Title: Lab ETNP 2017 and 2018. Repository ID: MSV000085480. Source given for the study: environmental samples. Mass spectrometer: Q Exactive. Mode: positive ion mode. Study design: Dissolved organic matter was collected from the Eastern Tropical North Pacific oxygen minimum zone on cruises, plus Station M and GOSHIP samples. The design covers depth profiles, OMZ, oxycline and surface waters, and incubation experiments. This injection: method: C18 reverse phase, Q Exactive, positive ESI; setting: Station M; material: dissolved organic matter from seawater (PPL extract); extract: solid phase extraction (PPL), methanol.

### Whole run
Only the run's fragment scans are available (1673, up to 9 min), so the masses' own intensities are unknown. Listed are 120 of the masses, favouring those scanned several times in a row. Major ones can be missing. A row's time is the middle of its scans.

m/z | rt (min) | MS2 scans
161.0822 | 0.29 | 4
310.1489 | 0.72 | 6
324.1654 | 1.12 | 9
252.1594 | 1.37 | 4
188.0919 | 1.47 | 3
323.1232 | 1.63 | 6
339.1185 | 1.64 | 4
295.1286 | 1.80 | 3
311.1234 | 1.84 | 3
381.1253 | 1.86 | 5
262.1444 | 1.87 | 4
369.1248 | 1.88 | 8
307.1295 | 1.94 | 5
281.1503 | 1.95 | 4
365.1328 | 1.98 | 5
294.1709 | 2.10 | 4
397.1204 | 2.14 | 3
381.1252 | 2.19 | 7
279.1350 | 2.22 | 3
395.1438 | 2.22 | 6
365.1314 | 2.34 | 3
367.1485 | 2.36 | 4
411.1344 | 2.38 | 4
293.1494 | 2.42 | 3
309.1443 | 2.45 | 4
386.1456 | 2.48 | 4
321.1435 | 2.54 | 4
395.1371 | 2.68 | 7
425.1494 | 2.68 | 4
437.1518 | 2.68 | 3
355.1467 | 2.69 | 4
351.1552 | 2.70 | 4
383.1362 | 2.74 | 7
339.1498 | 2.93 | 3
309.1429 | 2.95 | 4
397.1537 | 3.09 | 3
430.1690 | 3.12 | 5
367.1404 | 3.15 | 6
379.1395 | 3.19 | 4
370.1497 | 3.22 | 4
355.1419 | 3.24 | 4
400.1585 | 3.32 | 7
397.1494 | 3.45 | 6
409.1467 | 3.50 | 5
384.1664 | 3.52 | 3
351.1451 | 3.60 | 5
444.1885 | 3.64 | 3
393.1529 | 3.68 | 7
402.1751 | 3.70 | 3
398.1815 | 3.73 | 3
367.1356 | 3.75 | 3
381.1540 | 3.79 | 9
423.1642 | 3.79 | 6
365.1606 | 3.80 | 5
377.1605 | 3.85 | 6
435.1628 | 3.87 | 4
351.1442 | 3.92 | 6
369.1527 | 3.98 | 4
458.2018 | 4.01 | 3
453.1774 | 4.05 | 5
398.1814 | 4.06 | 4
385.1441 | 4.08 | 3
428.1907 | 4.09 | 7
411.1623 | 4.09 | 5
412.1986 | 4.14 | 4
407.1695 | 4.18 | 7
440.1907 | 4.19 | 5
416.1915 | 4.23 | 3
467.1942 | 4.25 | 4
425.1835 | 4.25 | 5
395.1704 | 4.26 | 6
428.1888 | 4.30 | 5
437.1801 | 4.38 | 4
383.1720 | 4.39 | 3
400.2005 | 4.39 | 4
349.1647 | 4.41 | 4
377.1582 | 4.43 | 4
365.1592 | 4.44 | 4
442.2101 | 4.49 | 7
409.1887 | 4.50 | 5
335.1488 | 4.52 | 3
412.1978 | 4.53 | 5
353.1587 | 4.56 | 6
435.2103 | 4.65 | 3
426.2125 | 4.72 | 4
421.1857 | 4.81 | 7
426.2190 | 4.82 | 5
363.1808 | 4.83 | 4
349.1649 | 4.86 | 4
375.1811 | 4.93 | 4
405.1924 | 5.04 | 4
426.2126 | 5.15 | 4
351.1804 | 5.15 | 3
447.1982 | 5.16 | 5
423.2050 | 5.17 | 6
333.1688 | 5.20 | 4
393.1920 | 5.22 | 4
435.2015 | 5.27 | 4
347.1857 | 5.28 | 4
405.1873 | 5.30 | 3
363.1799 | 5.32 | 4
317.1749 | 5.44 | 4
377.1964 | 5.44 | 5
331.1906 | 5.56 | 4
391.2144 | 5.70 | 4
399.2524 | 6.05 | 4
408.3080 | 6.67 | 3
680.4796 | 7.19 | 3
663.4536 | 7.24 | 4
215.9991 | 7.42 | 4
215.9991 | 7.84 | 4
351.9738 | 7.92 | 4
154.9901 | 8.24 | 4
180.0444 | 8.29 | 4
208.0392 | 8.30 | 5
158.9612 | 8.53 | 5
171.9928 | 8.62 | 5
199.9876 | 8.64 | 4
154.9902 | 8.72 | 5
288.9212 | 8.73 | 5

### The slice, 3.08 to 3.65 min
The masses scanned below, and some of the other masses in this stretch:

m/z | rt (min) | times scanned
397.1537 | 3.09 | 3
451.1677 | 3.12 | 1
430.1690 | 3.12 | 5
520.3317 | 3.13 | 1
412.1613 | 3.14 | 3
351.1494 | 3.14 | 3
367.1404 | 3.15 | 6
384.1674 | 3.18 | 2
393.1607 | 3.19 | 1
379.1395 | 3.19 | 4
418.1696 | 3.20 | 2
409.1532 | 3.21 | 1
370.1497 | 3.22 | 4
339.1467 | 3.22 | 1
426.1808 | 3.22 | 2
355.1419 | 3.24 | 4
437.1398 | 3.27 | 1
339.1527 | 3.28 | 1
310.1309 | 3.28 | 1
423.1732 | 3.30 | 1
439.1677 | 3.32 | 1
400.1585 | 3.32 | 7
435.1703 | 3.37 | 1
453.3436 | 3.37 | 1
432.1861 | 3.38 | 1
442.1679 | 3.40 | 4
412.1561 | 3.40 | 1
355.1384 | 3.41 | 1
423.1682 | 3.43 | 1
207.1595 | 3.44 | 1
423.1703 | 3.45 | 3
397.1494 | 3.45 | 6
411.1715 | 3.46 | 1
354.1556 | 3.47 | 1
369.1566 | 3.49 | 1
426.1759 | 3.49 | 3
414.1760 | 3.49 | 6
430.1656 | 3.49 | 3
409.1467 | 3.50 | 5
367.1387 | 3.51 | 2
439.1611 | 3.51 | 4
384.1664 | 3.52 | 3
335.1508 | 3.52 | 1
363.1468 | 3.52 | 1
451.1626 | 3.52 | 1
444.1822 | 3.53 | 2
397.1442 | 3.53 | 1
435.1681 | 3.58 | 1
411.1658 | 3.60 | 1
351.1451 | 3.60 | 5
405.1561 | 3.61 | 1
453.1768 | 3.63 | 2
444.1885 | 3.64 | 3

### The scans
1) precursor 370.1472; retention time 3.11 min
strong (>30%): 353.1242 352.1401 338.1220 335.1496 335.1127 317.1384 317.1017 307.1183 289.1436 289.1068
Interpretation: Losses from the precursor: CH4O to 338.1220.

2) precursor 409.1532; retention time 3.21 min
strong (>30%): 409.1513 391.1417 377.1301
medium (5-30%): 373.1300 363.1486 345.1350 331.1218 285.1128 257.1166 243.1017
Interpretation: Reads as calcium adduct ion (CaC16H32NO6Cl+). Confidence 0.66.

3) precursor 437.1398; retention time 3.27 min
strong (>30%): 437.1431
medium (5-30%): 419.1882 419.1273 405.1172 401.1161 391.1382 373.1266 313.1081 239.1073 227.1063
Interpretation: Reads as metal adduct ion. Confidence 0.63.

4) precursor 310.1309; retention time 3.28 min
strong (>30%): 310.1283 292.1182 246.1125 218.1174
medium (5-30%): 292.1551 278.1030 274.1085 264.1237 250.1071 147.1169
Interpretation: By mass alone: 147.1169 C11H15+.

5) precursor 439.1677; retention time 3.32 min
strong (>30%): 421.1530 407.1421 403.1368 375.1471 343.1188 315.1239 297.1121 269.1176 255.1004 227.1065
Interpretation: Losses from the precursor: CH4O to 407.1421.

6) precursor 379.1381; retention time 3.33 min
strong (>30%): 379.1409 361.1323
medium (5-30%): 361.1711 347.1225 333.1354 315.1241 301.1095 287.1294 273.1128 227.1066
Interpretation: Ion formula C19H23O8+; adduct and structure open. Confidence 0.94.
Peak assignments:
227.1066: C15H15O2+
273.1128: C16H17O4+
379.1409: precursor

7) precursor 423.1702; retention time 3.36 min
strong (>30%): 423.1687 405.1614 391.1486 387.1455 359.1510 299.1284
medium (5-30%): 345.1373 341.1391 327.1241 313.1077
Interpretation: Reads as calcium adduct ion (CaC17H34NO6Cl+). Confidence 0.55.

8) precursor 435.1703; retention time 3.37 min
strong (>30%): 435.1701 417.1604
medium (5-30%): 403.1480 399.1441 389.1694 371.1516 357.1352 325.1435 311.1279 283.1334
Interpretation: Losses from the precursor: H2O to 417.1604.

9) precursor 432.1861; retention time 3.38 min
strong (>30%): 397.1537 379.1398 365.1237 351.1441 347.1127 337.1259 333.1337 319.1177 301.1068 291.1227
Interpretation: C19H30NO10+; most likely C19H26O10 as [M+NH4]+. No structure assigned. Confidence 0.92.
Peak assignments:
291.1227: C16H19O5+
301.1068: C17H17O5+
319.1177: C17H19O6+
333.1337: C18H21O6+
347.1127: C18H19O7+
351.1441: C18H23O7+
365.1237: C18H21O8+
379.1398: C19H23O8+ (loss of 2 H2O + NH3)

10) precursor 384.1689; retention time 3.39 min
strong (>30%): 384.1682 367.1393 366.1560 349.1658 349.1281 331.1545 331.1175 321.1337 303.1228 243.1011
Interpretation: Reads as metal adduct ion. Confidence 0.78.

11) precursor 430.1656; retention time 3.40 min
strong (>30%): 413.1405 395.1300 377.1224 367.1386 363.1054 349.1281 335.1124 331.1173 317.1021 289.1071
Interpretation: Reads as metal adduct ion. Confidence 0.60.

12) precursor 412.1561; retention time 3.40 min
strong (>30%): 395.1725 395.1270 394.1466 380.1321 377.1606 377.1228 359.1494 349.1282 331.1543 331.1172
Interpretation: Losses from the precursor: H2O to 394.1466.

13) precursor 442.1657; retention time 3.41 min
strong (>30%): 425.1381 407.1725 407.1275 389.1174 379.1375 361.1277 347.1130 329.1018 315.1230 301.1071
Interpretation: Tentative formulas, best first: C19H28N3O7S+ 0.31.

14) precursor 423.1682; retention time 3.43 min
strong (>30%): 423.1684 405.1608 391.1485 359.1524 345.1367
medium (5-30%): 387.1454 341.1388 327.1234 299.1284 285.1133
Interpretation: Reads as metal adduct ion. This scan alone may not settle the call. Confidence 0.64.

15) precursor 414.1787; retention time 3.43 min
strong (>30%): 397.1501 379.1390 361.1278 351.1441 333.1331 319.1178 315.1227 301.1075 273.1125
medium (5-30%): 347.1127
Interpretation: Reads as metal adduct ion. This scan alone may not settle the call. Confidence 0.72.

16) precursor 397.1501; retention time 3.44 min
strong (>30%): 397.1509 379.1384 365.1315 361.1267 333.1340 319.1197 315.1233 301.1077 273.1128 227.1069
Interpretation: Comes out with scan 9, and the two masses fit one molecule, C19H26O10, as [M+NH4]+ there and [M+H-H2O]+ here. So this ion is probably C19H25O9+.
Peak assignments:
227.1069: C15H15O2+
273.1128: C16H17O4+
301.1077: C17H17O5+
315.1233: C18H19O5+
333.1340: C18H21O6+ (loss of CH2O2 + H2O)
379.1384: C19H23O8+ (loss of H2O)
397.1509: precursor

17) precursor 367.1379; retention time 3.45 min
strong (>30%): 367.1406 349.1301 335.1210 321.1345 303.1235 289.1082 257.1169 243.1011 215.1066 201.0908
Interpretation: C18H23O8+; most likely C18H22O8 as [M+H]+. No structure assigned. Confidence 0.87.
Peak assignments:
201.0908: C13H13O2+
215.1066: C14H15O2+
243.1011: C15H15O3+
257.1169: C16H17O3+
289.1082: C16H17O5+ (loss of C2H6O3)
303.1235: C17H19O5+ (loss of CH2O2 + H2O)
321.1345: C17H21O6+ (loss of CH2O2)
367.1406: precursor

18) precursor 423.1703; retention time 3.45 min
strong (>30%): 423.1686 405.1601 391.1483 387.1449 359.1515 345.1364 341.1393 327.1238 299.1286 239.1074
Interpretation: Reads as calcium adduct ion (CaC17H34NO6Cl+). Confidence 0.55.

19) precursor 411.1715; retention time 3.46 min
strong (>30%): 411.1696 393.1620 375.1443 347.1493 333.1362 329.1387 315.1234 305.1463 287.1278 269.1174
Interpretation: Reads as calcium adduct ion (CaC16H34NO6Cl+). Confidence 0.74.

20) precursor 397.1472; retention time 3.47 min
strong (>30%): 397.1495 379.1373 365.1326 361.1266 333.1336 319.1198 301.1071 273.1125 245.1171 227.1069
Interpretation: Elutes with scan 9, and the two masses fit one molecule, C19H26O10, as [M+NH4]+ there and [M+H-H2O]+ here. So this ion is probably C19H25O9+.
Peak assignments:
227.1069: C15H15O2+
245.1171: C15H17O3+
273.1125: C16H17O4+
301.1071: C17H17O5+
333.1336: C18H21O6+ (loss of CH2O2 + H2O)
379.1373: C19H23O8+ (loss of H2O)
397.1495: precursor

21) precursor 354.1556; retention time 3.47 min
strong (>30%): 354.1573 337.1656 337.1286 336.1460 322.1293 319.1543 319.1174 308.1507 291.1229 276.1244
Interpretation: Losses from the precursor: NH3 to 337.1286, H2O to 336.1460, CH4O to 322.1293, CH2O2 to 308.1507.

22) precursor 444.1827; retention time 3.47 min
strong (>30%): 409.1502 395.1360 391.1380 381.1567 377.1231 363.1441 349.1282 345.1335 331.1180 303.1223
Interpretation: Reads as metal adduct ion. Confidence 0.62.

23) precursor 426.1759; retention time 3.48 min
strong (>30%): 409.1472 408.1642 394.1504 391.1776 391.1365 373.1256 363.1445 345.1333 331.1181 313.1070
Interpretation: Ion formula C20H28NO9+; adduct and structure open. Confidence 1.00.
Peak assignments:
313.1070: C18H17O5+
331.1181: C18H19O6+
345.1333: C19H21O6+
363.1445: C19H23O7+ (loss of CH5NO2)
394.1504: C19H24NO8+ (loss of CH4O)
408.1642: C20H26NO8+ (loss of H2O)

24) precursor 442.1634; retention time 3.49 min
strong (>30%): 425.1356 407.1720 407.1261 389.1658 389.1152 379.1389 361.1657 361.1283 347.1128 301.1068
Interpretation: Losses from the precursor: H2O + NH3 to 407.1261.

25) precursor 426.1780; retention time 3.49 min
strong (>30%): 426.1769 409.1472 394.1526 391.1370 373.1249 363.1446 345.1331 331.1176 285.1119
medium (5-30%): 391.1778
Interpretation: Ion formula C20H28NO9+; adduct and structure open.

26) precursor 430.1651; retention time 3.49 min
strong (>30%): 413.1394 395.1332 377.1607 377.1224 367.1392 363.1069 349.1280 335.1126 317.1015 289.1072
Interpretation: Reads as metal adduct ion. Confidence 0.60.

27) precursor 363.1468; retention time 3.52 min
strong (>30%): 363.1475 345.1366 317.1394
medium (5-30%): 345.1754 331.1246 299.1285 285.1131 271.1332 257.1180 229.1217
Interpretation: Reads as calcium adduct ion (CaC15H30NO4Cl+). Confidence 0.64.

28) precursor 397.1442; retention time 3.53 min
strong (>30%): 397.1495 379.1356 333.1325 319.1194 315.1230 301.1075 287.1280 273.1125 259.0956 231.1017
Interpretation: Reads as calcium adduct ion (CaC14H31NO7S+). Confidence 0.70.

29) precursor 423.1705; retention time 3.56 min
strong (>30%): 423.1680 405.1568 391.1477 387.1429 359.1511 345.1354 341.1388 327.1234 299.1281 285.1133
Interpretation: Reads as calcium adduct ion (CaC17H34NO6Cl+). Confidence 0.55.

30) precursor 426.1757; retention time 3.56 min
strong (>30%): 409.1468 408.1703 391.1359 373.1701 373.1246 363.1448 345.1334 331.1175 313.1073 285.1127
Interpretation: Ion formula C20H28NO9+; adduct and structure open. Confidence 0.99.
Peak assignments:
285.1127: C17H17O4+
313.1073: C18H17O5+
331.1175: C18H19O6+
345.1334: C19H21O6+
363.1448: C19H23O7+ (loss of CH5NO2)

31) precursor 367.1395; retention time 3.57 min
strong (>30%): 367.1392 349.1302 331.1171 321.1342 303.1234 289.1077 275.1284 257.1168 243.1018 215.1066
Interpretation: C18H23O8+; most likely C18H22O8 as [M+H]+. No structure assigned. Confidence 0.95.
Peak assignments:
215.1066: C14H15O2+
243.1018: C15H15O3+
257.1168: C16H17O3+
275.1284: C16H19O4+ (loss of C2H4O4)
289.1077: C16H17O5+ (loss of C2H6O3)
303.1234: C17H19O5+ (loss of CH2O2 + H2O)
321.1342: C17H21O6+ (loss of CH2O2)
331.1171: C18H19O6+ (loss of 2 H2O)
367.1392: precursor

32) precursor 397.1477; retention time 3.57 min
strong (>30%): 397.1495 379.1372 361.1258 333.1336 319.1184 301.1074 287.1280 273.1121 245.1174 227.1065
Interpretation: Elutes with scan 9, and together they fit one molecule, C19H26O10, as [M+NH4]+ there and [M+H-H2O]+ here. That would make the ion C19H25O9+.
Peak assignments:
227.1065: C15H15O2+
245.1174: C15H17O3+
273.1121: C16H17O4+
287.1280: C17H19O4+
301.1074: C17H17O5+
319.1184: C17H19O6+ (loss of C2H6O3)
333.1336: C18H21O6+ (loss of CH2O2 + H2O)
397.1495: precursor

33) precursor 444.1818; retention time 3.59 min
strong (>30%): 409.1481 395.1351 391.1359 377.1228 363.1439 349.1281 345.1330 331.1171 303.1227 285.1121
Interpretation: Reads as metal adduct ion. Confidence 0.62.

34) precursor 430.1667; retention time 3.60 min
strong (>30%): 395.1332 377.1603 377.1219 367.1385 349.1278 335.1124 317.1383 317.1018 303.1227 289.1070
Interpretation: Reads as metal adduct ion. Confidence 0.60.

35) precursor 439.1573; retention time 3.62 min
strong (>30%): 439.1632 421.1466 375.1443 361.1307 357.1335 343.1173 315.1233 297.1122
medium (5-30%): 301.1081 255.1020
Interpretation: Reads as metal adduct ion. Confidence 0.56.

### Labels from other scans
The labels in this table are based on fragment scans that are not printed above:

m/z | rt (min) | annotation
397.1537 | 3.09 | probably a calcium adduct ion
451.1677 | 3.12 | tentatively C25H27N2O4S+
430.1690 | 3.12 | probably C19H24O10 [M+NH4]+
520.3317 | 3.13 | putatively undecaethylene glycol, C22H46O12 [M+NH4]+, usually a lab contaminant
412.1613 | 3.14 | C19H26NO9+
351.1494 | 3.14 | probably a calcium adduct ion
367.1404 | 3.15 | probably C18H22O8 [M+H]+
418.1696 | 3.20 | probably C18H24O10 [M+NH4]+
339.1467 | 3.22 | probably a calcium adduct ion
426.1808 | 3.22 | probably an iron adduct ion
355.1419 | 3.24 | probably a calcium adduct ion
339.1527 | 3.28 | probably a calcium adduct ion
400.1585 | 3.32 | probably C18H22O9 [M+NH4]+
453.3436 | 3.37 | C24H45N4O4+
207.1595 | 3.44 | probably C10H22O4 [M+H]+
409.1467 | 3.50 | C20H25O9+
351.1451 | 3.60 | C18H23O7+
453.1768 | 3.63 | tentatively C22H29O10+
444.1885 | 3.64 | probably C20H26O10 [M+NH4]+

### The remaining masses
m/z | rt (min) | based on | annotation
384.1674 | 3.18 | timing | probably [M+NH4]+ of the molecule that gives 367.1404 (C18H22O8)
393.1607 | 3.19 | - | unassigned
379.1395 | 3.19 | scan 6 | C19H23O8+
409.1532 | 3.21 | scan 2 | probably a calcium adduct ion
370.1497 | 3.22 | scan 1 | unassigned
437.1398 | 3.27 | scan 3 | probably a metal adduct ion
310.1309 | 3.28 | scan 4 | unassigned
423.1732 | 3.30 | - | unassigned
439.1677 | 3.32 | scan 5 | unassigned
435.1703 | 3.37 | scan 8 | unassigned
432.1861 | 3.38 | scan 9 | probably C19H26O10 [M+NH4]+
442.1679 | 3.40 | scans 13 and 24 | unassigned
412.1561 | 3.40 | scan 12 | unassigned
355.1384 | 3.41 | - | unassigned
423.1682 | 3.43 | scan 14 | probably a metal adduct ion
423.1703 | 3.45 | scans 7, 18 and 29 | probably a calcium adduct ion
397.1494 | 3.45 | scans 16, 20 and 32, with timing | probably [M+H-H2O]+ of the molecule that gives 432.1861 (C19H26O10)
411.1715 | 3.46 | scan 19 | probably a calcium adduct ion
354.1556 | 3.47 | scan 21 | unassigned
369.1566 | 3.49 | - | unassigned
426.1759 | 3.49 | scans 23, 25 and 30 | C20H28NO9+
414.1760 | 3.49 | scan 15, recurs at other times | probably a metal adduct ion (perhaps background, or a peak's tail)
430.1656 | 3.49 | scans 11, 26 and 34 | probably a metal adduct ion
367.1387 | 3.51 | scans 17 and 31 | probably C18H22O8 [M+H]+
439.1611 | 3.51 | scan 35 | probably a metal adduct ion
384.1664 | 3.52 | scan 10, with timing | probably [M+NH4]+ of the molecule that gives 367.1387 (C18H22O8)
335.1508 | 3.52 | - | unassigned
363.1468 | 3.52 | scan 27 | probably a calcium adduct ion
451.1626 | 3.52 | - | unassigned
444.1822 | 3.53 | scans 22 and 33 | probably a metal adduct ion
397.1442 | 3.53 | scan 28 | probably a calcium adduct ion
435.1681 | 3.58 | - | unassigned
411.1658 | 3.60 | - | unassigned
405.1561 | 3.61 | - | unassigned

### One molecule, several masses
- At 3.15 min, 2 masses probably come from one molecule, C18H22O8: 367.1404 [M+H]+ and 384.1674 [M+NH4]+.
- At 3.38 min, 2 masses probably come from one molecule, C19H26O10: 432.1861 [M+NH4]+ and 397.1494 [M+H-H2O]+.
- At 3.51 min, 2 masses probably come from one molecule, C18H22O8: 367.1387 [M+H]+ and 384.1664 [M+NH4]+.